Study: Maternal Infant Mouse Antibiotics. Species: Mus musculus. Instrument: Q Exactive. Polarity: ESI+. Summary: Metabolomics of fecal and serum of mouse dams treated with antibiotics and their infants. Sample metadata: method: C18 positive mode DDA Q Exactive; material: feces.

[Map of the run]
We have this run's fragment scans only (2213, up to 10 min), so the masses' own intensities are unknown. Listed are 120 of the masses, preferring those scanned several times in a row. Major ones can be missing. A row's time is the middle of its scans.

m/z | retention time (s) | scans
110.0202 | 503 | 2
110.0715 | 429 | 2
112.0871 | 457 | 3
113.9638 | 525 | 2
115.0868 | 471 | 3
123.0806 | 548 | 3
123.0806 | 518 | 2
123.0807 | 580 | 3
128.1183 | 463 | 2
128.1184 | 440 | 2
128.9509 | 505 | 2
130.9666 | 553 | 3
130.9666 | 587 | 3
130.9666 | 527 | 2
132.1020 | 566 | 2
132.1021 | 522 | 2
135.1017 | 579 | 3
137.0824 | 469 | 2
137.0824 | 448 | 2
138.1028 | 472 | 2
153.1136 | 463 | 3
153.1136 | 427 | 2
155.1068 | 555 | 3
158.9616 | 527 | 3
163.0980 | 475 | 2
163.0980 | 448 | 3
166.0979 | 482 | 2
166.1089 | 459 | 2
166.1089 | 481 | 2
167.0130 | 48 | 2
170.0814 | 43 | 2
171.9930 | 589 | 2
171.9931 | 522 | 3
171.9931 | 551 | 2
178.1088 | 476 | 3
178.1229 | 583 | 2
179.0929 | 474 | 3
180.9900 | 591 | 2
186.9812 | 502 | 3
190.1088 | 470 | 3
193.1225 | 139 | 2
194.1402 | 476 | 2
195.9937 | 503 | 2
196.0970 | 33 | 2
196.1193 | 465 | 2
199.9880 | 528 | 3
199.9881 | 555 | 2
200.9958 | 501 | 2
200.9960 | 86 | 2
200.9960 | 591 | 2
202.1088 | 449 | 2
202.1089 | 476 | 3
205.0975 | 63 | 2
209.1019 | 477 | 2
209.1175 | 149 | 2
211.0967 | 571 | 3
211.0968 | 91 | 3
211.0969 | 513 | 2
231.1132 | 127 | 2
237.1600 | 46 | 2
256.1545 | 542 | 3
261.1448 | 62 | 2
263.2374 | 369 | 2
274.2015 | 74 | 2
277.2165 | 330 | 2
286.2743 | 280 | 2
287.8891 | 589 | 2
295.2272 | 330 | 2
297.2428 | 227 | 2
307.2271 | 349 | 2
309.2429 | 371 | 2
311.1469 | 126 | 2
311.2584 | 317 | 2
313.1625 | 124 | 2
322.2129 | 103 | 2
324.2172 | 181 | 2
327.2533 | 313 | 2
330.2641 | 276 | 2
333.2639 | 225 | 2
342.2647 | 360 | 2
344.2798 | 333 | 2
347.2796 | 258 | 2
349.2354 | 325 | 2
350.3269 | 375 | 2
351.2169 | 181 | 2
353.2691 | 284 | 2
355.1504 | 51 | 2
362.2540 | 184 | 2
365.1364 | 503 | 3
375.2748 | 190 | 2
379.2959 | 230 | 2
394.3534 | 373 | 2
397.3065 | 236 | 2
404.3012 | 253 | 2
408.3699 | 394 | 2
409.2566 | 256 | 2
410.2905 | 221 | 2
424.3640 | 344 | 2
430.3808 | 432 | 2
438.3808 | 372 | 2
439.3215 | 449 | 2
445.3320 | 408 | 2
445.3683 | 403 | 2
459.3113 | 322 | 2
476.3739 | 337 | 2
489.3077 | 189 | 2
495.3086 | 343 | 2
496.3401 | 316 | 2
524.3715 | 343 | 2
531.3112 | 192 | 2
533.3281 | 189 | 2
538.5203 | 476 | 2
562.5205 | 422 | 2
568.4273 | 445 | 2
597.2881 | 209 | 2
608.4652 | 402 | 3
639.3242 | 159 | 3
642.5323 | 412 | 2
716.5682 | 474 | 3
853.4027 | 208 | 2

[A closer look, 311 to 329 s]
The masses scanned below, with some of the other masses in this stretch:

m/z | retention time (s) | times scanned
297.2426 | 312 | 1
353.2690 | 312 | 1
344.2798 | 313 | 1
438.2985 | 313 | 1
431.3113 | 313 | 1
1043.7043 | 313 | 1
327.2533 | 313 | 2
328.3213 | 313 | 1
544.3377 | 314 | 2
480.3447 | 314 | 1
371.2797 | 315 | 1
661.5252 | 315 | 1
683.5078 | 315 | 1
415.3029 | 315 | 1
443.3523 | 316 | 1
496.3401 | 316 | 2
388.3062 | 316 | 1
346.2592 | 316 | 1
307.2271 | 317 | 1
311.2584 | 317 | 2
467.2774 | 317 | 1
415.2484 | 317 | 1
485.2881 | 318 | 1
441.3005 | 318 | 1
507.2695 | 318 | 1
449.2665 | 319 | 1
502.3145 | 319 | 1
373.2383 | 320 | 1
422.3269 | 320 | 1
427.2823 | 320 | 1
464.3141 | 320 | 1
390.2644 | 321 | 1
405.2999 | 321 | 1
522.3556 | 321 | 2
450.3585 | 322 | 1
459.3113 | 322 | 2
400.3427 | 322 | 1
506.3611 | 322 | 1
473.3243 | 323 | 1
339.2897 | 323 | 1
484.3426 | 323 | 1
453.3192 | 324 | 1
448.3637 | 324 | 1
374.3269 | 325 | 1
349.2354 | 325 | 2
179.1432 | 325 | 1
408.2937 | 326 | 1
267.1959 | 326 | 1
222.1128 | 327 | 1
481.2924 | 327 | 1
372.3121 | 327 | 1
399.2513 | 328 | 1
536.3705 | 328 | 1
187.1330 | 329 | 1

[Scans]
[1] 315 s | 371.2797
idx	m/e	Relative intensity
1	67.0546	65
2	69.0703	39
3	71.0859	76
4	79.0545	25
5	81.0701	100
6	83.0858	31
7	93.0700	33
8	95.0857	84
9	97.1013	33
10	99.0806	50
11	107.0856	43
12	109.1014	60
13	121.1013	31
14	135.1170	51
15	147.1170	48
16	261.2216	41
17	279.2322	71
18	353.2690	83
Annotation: C21H39O5+; most likely C21H38O5 as [M+H]+. No structure assigned.
Peak assignments:
  353.2690: C21H37O4+ (loss of H2O)
  279.2322: C18H31O2+ (loss of C3H8O3)
  261.2216: C18H29O+
  147.1170: C11H15+
  135.1170: C10H15+
  109.1014: C8H13+
  107.0856: C8H11+
  99.0806: C6H11O+
  97.1013: C7H13+
  95.0857: C7H11+
  93.0700: C7H9+
  83.0858: C6H11+
  81.0701: C6H9+
  79.0545: C6H7+
  71.0859: C5H11+
  69.0703: C5H9+
  67.0546: C5H7+

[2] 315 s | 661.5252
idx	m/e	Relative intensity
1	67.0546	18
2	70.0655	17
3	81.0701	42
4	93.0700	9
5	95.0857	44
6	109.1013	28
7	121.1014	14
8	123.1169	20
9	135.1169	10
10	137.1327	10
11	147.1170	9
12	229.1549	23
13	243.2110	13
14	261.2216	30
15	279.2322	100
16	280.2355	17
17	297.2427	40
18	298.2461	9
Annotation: Small ions: 147.1170 C11H15+, 137.1327 C10H17+, 135.1169 C10H15+, 123.1169 C9H15+, 109.1013 C8H13+, 95.0857 C7H11+, 93.0700 C7H9+, 81.0701 C6H9+, 70.0655 C4H8N+, 67.0546 C5H7+. No formula scored well. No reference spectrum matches.

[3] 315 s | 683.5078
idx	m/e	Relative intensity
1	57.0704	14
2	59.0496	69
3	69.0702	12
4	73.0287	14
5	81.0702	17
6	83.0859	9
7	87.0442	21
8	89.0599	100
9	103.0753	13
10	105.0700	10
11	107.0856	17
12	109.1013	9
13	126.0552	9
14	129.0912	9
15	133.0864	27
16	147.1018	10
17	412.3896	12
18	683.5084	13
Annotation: C37H72NaO9+; most likely C37H72O9 as [M+Na]+. No structure assigned. This ion alone may not settle the call.
Peak assignments:
  683.5084: precursor
  147.1018: C7H15O3+
  129.0912: C7H13O2+
  109.1013: C8H13+
  107.0856: C8H11+
  105.0700: C8H9+
  103.0753: C5H11O2+
  87.0442: C4H7O2+
  83.0859: C6H11+
  81.0702: C6H9+
  73.0287: C3H5O2+
  69.0702: C5H9+
  59.0496: C3H7O+
  57.0704: C4H9+

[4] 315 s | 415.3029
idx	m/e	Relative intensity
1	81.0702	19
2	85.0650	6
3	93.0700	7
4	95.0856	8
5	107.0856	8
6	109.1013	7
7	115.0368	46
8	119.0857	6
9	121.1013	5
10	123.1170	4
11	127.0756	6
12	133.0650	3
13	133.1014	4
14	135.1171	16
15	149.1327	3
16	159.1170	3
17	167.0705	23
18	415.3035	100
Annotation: C21H44NaO6+; most likely C21H44O6 as [M+Na]+. No structure assigned. A better scan would help confirm this.
Peak assignments:
  415.3035: precursor
  159.1170: C12H15+
  149.1327: C11H17+
  135.1171: C10H15+
  133.1014: C10H13+
  133.0650: C9H9O+
  127.0756: C7H11O2+
  123.1170: C9H15+
  119.0857: C9H11+
  115.0368: C3H8NaO3+
  109.1013: C8H13+
  107.0856: C8H11+
  95.0856: C7H11+
  93.0700: C7H9+
  85.0650: C5H9O+
  81.0702: C6H9+

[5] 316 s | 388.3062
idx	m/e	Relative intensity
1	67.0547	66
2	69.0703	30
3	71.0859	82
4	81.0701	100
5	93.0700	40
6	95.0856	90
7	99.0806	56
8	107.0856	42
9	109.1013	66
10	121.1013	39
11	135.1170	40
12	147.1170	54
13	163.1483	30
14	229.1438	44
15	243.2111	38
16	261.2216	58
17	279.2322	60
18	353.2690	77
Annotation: Elutes with scan 1, and the two masses fit one molecule, C21H38O5, as [M+H]+ there and [M+NH4]+ here. So this ion is probably C21H42NO5+.
Peak assignments:
  353.2690: C21H37O4+ (loss of H2O + NH3)
  279.2322: C18H31O2+
  261.2216: C18H29O+
  243.2111: C18H27+
  229.1438: C12H21O4+
  163.1483: C12H19+
  147.1170: C11H15+
  135.1170: C10H15+
  109.1013: C8H13+
  107.0856: C8H11+
  99.0806: C6H11O+
  95.0856: C7H11+
  93.0700: C7H9+
  81.0701: C6H9+
  71.0859: C5H11+
  69.0703: C5H9+
  67.0547: C5H7+

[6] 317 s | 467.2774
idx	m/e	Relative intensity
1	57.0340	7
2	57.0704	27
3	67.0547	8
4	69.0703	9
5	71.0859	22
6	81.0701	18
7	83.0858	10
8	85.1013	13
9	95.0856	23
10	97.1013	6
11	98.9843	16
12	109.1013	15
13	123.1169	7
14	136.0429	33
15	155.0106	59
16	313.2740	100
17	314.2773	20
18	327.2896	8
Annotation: Tentative composition C22H44O8P+.
Peak assignments:
  327.2896: C20H39O3+
  313.2740: C19H37O3+
  155.0106: C3H8O5P+
  123.1169: C9H15+
  109.1013: C8H13+
  98.9843: H4O4P+
  97.1013: C7H13+
  95.0856: C7H11+
  85.1013: C6H13+
  83.0858: C6H11+
  81.0701: C6H9+
  71.0859: C5H11+
  69.0703: C5H9+
  67.0547: C5H7+
  57.0704: C4H9+
  57.0340: C3H5O+

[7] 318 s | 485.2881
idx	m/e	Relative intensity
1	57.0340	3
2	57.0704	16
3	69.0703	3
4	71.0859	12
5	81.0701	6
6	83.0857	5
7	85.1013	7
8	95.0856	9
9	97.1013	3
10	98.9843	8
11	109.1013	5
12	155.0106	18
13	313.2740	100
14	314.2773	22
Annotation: Level 3: C22H45O9P | [M+H]+ | LPG 16:0 or isomer. Class: lysophosphatidylglycerol.
Peak assignments:
  313.2740: C19H37O3+
  155.0106: C3H8O5P+
  109.1013: C8H13+

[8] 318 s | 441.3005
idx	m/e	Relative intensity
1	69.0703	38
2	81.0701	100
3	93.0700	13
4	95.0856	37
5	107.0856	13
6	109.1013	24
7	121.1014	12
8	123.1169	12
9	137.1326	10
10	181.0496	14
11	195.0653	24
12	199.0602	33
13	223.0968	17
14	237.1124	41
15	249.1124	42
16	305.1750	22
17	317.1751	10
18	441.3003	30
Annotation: C28H41O4+; most likely C28H40O4 as [M+H]+. No structure assigned.
Chance of each structure for C28H40O4 [M+H]+:
  CC(C)=CCCC(C)=CCC1(CC=C(C)C)C(=O)C(CC=C(C)C)=C(O)C(C(=O)O)=C1C: 5%
  CC(=O)C1=C(O)C2(CC=C(C)C)CC(CC=C(C)C)C(C)(C)C(CC=C(C)C)(C1=O)C2=O: 4%
  CC(C)=CCC(=O)C1=C(O)C2(C)CC(CC=C(C)C)C(C)(C)C(CC=C(C)C)(C1=O)C2=O: 4%
  CC(=O)c1c(O)cc(OCC=C(C)CCC=C(C)C)c(CC=C(C)CCC=C(C)C)c1O: 3%
  none of these: 84%
Peak assignments:
  441.3003: precursor
  317.1751: C19H25O4+
  305.1750: C18H25O4+
  249.1124: C14H17O4+
  237.1124: C13H17O4+
  223.0968: C12H15O4+
  195.0653: C10H11O4+
  181.0496: C9H9O4+
  137.1326: C10H17+
  123.1169: C9H15+
  109.1013: C8H13+
  107.0856: C8H11+
  95.0856: C7H11+
  93.0700: C7H9+
  81.0701: C6H9+
  69.0703: C5H9+

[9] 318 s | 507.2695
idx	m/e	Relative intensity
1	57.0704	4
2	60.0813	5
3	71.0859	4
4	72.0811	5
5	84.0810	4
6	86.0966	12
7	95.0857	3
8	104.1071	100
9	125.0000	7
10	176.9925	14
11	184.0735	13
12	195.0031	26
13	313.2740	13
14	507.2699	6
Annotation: Comes out with scan 7, and together they fit one molecule, C22H45O9P, as [M+H]+ there and [M+Na]+ here. Going by this scan only: Small ions: 104.1071 C5H14NO+, 86.0966 C5H12N+, 72.0811 C4H10N+. No formula scored well. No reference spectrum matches.

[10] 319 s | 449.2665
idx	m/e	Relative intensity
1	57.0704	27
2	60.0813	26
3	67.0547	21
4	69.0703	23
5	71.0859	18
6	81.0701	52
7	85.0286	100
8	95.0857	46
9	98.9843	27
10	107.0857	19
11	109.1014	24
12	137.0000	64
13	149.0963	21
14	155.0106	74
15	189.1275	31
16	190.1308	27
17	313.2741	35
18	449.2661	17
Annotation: Elutes with scan 7, and together they fit one molecule, C22H45O9P, as [M+H]+ there and [M+H-2H2O]+ here. That would make the ion C22H42O7P+.
Peak assignments:
  449.2661: precursor
  313.2741: C19H37O3+
  189.1275: C13H17O+
  155.0106: C3H8O5P+
  149.0963: C10H13O+
  137.0000: C3H6O4P+
  109.1014: C8H13+
  107.0857: C8H11+
  98.9843: H4O4P+
  95.0857: C7H11+
  85.0286: C4H5O2+
  81.0701: C6H9+
  71.0859: C5H11+
  69.0703: C5H9+
  67.0547: C5H7+
  57.0704: C4H9+

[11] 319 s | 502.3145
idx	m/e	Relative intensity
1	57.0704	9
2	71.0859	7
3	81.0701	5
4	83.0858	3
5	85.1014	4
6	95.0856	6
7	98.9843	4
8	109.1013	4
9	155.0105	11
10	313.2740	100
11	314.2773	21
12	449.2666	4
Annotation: Elutes with scan 7, and the two masses fit one molecule, C22H45O9P, as [M+H]+ there and [M+NH4]+ here. Likely the lipid LPG 16:0 (C22H45O9P, [M+NH4]+).
Peak assignments:
  313.2740: C19H37O3+
  155.0105: C3H8O5P+
  109.1013: C8H13+
  98.9843: H4O4P+
  95.0856: C7H11+
  85.1014: C6H13+
  81.0701: C6H9+
  71.0859: C5H11+
  57.0704: C4H9+

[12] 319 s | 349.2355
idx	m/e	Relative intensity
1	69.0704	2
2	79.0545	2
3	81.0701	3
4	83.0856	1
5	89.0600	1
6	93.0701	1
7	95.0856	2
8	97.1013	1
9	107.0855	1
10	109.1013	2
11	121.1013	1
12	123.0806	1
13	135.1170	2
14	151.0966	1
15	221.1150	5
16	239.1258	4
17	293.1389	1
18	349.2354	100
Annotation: Tentative composition C19H34NaO4+. A better scan would help confirm this.
Peak assignments:
  349.2354: precursor
  239.1258: C11H20NaO4+
  221.1150: C11H18NaO3+
  151.0966: C6H15O4+
  135.1170: C10H15+
  123.0806: C8H11O+
  109.1013: C8H13+
  107.0855: C8H11+
  97.1013: C7H13+
  95.0856: C7H11+
  93.0701: C7H9+
  83.0856: C6H11+
  81.0701: C6H9+
  79.0545: C6H7+
  69.0704: C5H9+

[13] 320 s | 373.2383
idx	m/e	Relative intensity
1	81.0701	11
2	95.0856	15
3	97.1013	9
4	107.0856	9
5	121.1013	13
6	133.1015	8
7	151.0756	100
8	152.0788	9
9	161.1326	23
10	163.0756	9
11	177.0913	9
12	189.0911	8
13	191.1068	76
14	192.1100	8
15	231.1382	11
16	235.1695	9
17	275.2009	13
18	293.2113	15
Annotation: C23H33O4+; most likely C23H32O4 as [M+H]+. No structure assigned.
Chance of each structure for C23H32O4 [M+H]+:
  9'-carboxy-gamma-tocotrienol, CC(=CCCC1(C)CCc2cc(O)c(C)c(C)c2O1)CCC=C(C)C(=O)O: 18%
  COc1cc(C)c2c(c1)CCC(C)(CCC=C(C)CC=CC(C)C(=O)O)O2: 11%
  COC(=O)C(C)=CCCC(C)=CCCC1(C)CCc2cc(O)cc(C)c2O1: 4%
  none of these: 67%
Peak assignments:
  293.2113: C18H29O3+ (loss of C5H4O)
  275.2009: C18H27O2+ (loss of C5H6O2)
  235.1695: C15H23O2+
  231.1382: C15H19O2+
  191.1068: C12H15O2+
  189.0911: C12H13O2+
  177.0913: C11H13O2+
  163.0756: C10H11O2+
  161.1326: C12H17+
  151.0756: C9H11O2+
  133.1015: C10H13+
  107.0856: C8H11+
  97.1013: C7H13+
  95.0856: C7H11+
  81.0701: C6H9+

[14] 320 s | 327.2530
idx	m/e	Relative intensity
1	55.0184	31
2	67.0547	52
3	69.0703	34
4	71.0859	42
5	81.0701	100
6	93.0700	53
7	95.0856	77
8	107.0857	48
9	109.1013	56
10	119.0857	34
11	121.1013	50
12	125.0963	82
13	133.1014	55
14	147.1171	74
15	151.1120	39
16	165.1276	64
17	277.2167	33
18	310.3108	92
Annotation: C19H35O4+; most likely C19H34O4 as [M+H]+. No structure assigned. Likely class: Fatty Acyls.
Peak assignments:
  277.2167: C18H29O2+
  165.1276: C11H17O+
  151.1120: C10H15O+
  147.1171: C11H15+
  133.1014: C10H13+
  125.0963: C8H13O+
  119.0857: C9H11+
  109.1013: C8H13+
  107.0857: C8H11+
  95.0856: C7H11+
  93.0700: C7H9+
  81.0701: C6H9+
  71.0859: C5H11+
  69.0703: C5H9+
  67.0547: C5H7+
  55.0184: C3H3O+

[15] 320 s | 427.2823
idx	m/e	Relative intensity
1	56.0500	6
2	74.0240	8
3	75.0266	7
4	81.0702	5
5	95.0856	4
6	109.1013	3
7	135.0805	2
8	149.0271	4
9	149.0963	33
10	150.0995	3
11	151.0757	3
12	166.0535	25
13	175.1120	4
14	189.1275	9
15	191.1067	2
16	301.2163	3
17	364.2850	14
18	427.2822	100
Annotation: Tentative composition C25H40NaO4+. A better scan would help confirm this.

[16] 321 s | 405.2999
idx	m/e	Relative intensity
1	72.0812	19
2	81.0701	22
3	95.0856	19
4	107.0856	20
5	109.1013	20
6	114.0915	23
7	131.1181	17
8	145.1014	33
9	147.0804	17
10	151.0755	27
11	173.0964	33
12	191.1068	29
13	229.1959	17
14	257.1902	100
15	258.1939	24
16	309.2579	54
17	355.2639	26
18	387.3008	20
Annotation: Small ions: 151.0755 C9H11O2+, 145.1014 C11H13+, 131.1181 C6H15N2O+, 114.0915 C6H12NO+, 109.1013 C8H13+, 107.0856 C8H11+, 95.0856 C7H11+, 81.0701 C6H9+, 72.0812 C4H10N+. No formula scored well. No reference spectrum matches.

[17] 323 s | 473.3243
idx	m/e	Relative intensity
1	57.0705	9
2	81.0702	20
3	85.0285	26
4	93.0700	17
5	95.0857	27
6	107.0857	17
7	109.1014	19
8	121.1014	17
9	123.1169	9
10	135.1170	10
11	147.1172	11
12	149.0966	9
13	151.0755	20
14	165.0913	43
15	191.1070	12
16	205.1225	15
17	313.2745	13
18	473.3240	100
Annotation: Small ions: 165.0913 C10H13O2+, 149.0966 C10H13O+, 147.1172 C11H15+, 135.1170 C10H15+, 123.1169 C9H15+, 109.1014 C8H13+, 107.0857 C8H11+, 95.0857 C7H11+, 93.0700 C7H9+, 85.0285 C4H5O2+, 81.0702 C6H9+. No formula scored well. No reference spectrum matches.

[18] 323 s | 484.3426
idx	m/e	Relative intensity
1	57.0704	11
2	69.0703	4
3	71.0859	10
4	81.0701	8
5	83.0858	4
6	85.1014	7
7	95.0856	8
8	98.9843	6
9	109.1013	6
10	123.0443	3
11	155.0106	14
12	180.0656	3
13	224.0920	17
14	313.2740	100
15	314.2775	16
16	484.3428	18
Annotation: Tentative formulas, best first: C30H46NO4+, score 0.78. Assuming C30H46NO4+: fragment formulas: 313.2740 C19H37O3+, 224.0920 C11H14NO4+, 109.1013 C8H13+, 95.0856 C7H11+, 85.1014 C6H13+, 81.0701 C6H9+, 71.0859 C5H11+, 57.0704 C4H9+. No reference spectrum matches.

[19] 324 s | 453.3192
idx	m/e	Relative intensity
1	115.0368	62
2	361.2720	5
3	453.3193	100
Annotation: C24H46NaO6+; most likely C24H46O6 as [M+Na]+. No structure assigned.
Peak assignments:
  453.3193: precursor
  361.2720: C21H38NaO3+ (loss of C3H8O3)
  115.0368: C3H8NaO3+

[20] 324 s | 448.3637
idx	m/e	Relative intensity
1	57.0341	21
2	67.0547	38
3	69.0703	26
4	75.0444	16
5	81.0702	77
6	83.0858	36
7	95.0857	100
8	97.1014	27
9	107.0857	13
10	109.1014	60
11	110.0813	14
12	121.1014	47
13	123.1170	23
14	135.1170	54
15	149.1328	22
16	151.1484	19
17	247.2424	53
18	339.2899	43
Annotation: Appears at about the same time as scan 19, and together they fit one molecule, C24H46O6, as [M+Na]+ there and [M+NH4]+ here. [M+NH4]+ of C24H46O6; a weak lead is Diglyceryl monooleate, CCCCCCCCC=CCCCCCCCC(=O)OCC(O)COCC(O)CO or something close to it. Likely class: Glycerolipids.
Chance of each structure for C24H46O6 [M+NH4]+:
  Diglyceryl monooleate, CCCCCCCCC=CCCCCCCCC(=O)OCC(O)COCC(O)CO: 28%
  [2-(2,3-dihydroxypropoxy)-3-hydroxypropyl] octadec-9-enoate, CCCCCCCCC=CCCCCCCCC(=O)OCC(CO)OCC(O)CO: 9%
  CCCCCCCCC=CCCCCCCCC(=O)OC(CO)COCC(O)CO: 6%
  none of these: 57%
Peak assignments:
  339.2899: C21H39O3+
  151.1484: C11H19+
  149.1328: C11H17+
  135.1170: C10H15+
  123.1170: C9H15+
  109.1014: C8H13+
  107.0857: C8H11+
  97.1014: C7H13+
  95.0857: C7H11+
  83.0858: C6H11+
  81.0702: C6H9+
  75.0444: C3H7O2+
  69.0703: C5H9+
  67.0547: C5H7+
  57.0341: C3H5O+

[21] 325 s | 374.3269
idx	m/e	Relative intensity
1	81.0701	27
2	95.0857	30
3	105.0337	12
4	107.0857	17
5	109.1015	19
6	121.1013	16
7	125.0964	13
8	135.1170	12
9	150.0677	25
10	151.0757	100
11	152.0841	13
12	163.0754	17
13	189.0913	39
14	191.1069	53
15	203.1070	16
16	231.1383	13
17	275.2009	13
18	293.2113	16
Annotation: Tentative composition C21H44NO4+. This ion alone may not settle the call.
Peak assignments:
  152.0841: C9H12O2+•
  151.0757: C9H11O2+
  135.1170: C10H15+
  125.0964: C8H13O+
  109.1015: C8H13+
  107.0857: C8H11+
  105.0337: C7H5O+
  95.0857: C7H11+
  81.0701: C6H9+

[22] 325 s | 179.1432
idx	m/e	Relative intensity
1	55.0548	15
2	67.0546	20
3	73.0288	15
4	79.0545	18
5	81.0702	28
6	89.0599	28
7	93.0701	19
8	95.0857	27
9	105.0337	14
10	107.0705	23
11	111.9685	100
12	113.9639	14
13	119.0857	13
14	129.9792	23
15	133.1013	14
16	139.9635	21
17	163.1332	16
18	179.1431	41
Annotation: The ion is C12H19O+. Some main peaks are unassigned, so the spectrum may be mixed.

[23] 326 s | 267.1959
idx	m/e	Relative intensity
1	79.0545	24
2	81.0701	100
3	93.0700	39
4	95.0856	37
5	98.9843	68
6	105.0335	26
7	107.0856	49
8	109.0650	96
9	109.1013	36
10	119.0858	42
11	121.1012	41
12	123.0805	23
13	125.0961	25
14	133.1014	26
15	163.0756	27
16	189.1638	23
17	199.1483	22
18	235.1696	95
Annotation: Tentatively the lipid FA 15:3;O methyl ester (C16H26O3, [M+H]+).
Peak assignments:
  235.1696: C15H23O2+ (loss of CH4O)
  199.1483: C15H19+
  189.1638: C14H21+ (loss of C2H6O3)
  133.1014: C10H13+
  125.0961: C8H13O+
  123.0805: C8H11O+
  119.0858: C9H11+
  109.1013: C8H13+
  109.0650: C7H9O+
  107.0856: C8H11+
  105.0335: C7H5O+
  95.0856: C7H11+
  93.0700: C7H9+
  81.0701: C6H9+
  79.0545: C6H7+

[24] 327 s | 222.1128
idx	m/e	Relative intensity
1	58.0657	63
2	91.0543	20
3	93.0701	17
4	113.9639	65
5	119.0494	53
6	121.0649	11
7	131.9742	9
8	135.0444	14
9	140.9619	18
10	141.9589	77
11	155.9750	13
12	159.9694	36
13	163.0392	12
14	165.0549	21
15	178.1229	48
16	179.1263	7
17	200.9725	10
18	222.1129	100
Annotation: Tentative composition C12H16NO3+.
Peak assignments:
  222.1129: precursor
  178.1229: C11H16NO+ (loss of CO2)
  165.0549: C9H9O3+ (loss of C3H7N)
  163.0392: C9H7O3+ (loss of C3H9N)
  135.0444: C8H7O2+ (loss of C4H9NO)
  121.0649: C8H9O+
  119.0494: C8H7O+
  93.0701: C7H9+
  91.0543: C7H7+
  58.0657: C3H8N+

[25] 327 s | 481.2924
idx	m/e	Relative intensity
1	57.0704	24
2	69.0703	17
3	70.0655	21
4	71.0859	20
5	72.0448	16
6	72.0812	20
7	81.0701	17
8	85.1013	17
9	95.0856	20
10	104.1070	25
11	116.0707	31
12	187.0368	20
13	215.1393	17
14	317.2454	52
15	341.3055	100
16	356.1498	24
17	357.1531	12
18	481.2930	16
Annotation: Small ions: 116.0707 C5H10NO2+, 104.1070 C5H14NO+, 95.0856 C7H11+, 85.1013 C6H13+, 81.0701 C6H9+, 72.0812 C4H10N+, 72.0448 C3H6NO+, 71.0859 C5H11+, 70.0655 C4H8N+, 69.0703 C5H9+, 57.0704 C4H9+. No formula scored well. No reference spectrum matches.

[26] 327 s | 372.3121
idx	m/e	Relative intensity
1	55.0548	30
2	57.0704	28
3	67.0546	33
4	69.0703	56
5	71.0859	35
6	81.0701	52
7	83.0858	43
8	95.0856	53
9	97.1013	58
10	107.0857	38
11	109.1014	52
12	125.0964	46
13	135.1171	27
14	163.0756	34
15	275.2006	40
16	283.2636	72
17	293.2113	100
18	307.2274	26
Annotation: The ion is C21H42NO4+.
Peak assignments:
  283.2636: C18H35O2+ (loss of C3H7NO2)
  163.0756: C10H11O2+
  135.1171: C10H15+
  125.0964: C8H13O+
  109.1014: C8H13+
  107.0857: C8H11+
  97.1013: C7H13+
  95.0856: C7H11+
  83.0858: C6H11+
  81.0701: C6H9+
  71.0859: C5H11+
  69.0703: C5H9+
  67.0546: C5H7+
  57.0704: C4H9+
  55.0548: C4H7+

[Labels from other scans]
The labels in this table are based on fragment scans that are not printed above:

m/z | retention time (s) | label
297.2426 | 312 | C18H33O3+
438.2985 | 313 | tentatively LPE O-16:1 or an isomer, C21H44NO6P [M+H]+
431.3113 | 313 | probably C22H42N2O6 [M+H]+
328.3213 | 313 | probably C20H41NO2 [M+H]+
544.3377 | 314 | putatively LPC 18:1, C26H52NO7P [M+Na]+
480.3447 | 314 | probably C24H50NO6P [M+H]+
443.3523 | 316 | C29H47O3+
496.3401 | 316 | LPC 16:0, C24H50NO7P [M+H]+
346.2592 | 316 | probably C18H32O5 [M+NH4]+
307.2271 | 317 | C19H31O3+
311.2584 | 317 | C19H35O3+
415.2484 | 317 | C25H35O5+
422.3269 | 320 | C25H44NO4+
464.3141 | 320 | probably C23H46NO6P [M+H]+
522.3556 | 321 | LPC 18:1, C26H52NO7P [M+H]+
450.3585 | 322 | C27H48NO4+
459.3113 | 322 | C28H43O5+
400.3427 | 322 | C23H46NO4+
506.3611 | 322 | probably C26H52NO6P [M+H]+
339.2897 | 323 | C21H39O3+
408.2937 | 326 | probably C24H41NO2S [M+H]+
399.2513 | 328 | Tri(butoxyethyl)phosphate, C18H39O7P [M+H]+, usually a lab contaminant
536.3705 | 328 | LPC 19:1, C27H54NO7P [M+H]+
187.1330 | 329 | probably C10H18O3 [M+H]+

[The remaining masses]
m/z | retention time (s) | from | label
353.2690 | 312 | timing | probably [M+H-H2O]+ of the molecule that gives 371.2797 (C21H38O5)
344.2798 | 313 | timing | probably [M+NH4]+ of the molecule that gives 327.2533 (C19H34O4)
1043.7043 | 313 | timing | probably [2M+H]+ of the molecule that gives 544.3377 (putatively LPC 18:1)
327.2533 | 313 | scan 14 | probably C19H34O4 [M+H]+
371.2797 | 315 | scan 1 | probably C21H38O5 [M+H]+
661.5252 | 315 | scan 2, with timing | probably [M+H]+ of the molecule that gives 683.5078 (C37H72O9)
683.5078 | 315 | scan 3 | probably C37H72O9 [M+Na]+
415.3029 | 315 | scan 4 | probably C21H44O6 [M+Na]+
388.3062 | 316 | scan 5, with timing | probably [M+NH4]+ of the molecule that gives 371.2797 (C21H38O5)
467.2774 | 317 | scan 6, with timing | probably [M+H-H2O]+ of the molecule that gives 502.3145 (likely LPG 16:0)
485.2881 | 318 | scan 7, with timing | probably [M+H]+ of the molecule that gives 502.3145 (likely LPG 16:0)
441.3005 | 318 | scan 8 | probably C28H40O4 [M+H]+
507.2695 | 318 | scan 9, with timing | probably [M+Na]+ of the molecule that gives 502.3145 (likely LPG 16:0)
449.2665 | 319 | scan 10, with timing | probably [M+H-2H2O]+ of the molecule that gives 502.3145 (likely LPG 16:0)
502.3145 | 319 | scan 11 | likely LPG 16:0, C22H45O9P [M+NH4]+
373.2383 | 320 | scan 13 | probably C23H32O4 [M+H]+
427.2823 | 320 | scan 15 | tentatively C25H40NaO4+
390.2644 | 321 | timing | probably [M+NH4]+ of the molecule that gives 373.2383 (C23H32O4)
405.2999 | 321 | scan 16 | unlabelled
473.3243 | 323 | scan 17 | unlabelled
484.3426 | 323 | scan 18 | unlabelled
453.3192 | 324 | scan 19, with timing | probably [M+Na]+ of the molecule that gives 448.3637 (tentatively Diglyceryl monooleate or an isomer)
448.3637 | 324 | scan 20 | tentatively Diglyceryl monooleate or an isomer, C24H46O6 [M+NH4]+
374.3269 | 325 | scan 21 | tentatively C21H44NO4+
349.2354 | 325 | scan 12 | tentatively C19H34NaO4+
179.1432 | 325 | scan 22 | probably C12H19O+ (the spectrum may be mixed)
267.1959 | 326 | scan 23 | tentatively FA 15:3;O methyl ester, C16H26O3 [M+H]+
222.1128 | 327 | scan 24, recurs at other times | tentatively C12H16NO3+ (perhaps background, or a peak's tail)
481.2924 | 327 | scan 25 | unlabelled
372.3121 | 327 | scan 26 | C21H42NO4+

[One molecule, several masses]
- At 313 s, 2 masses probably come from one molecule, C19H34O4: 327.2533 [M+H]+ and 344.2798 [M+NH4]+.
- At 314 s, 2 masses probably come from one molecule, putatively LPC 18:1 (C26H52NO7P): 544.3377 [M+Na]+ and 1043.7043 [2M+H]+.
- At 315 s, 3 masses probably come from one molecule, C21H38O5: 371.2797 [M+H]+, 388.3062 [M+NH4]+ and 353.2690 [M+H-H2O]+.
- At 315 s, 2 masses probably come from one molecule, C37H72O9: 683.5078 [M+Na]+ and 661.5252 [M+H]+.
- At 319 s, 5 masses probably come from one molecule, likely LPG 16:0 (C22H45O9P): 502.3145 [M+NH4]+, 485.2881 [M+H]+, 507.2695 [M+Na]+, 467.2774 [M+H-H2O]+ and 449.2665 [M+H-2H2O]+.
- At 320 s, 2 masses probably come from one molecule, C23H32O4: 373.2383 [M+H]+ and 390.2644 [M+NH4]+.
- At 324 s, 2 masses probably come from one molecule, tentatively Diglyceryl monooleate or an isomer (C24H46O6): 448.3637 [M+NH4]+ and 453.3192 [M+Na]+.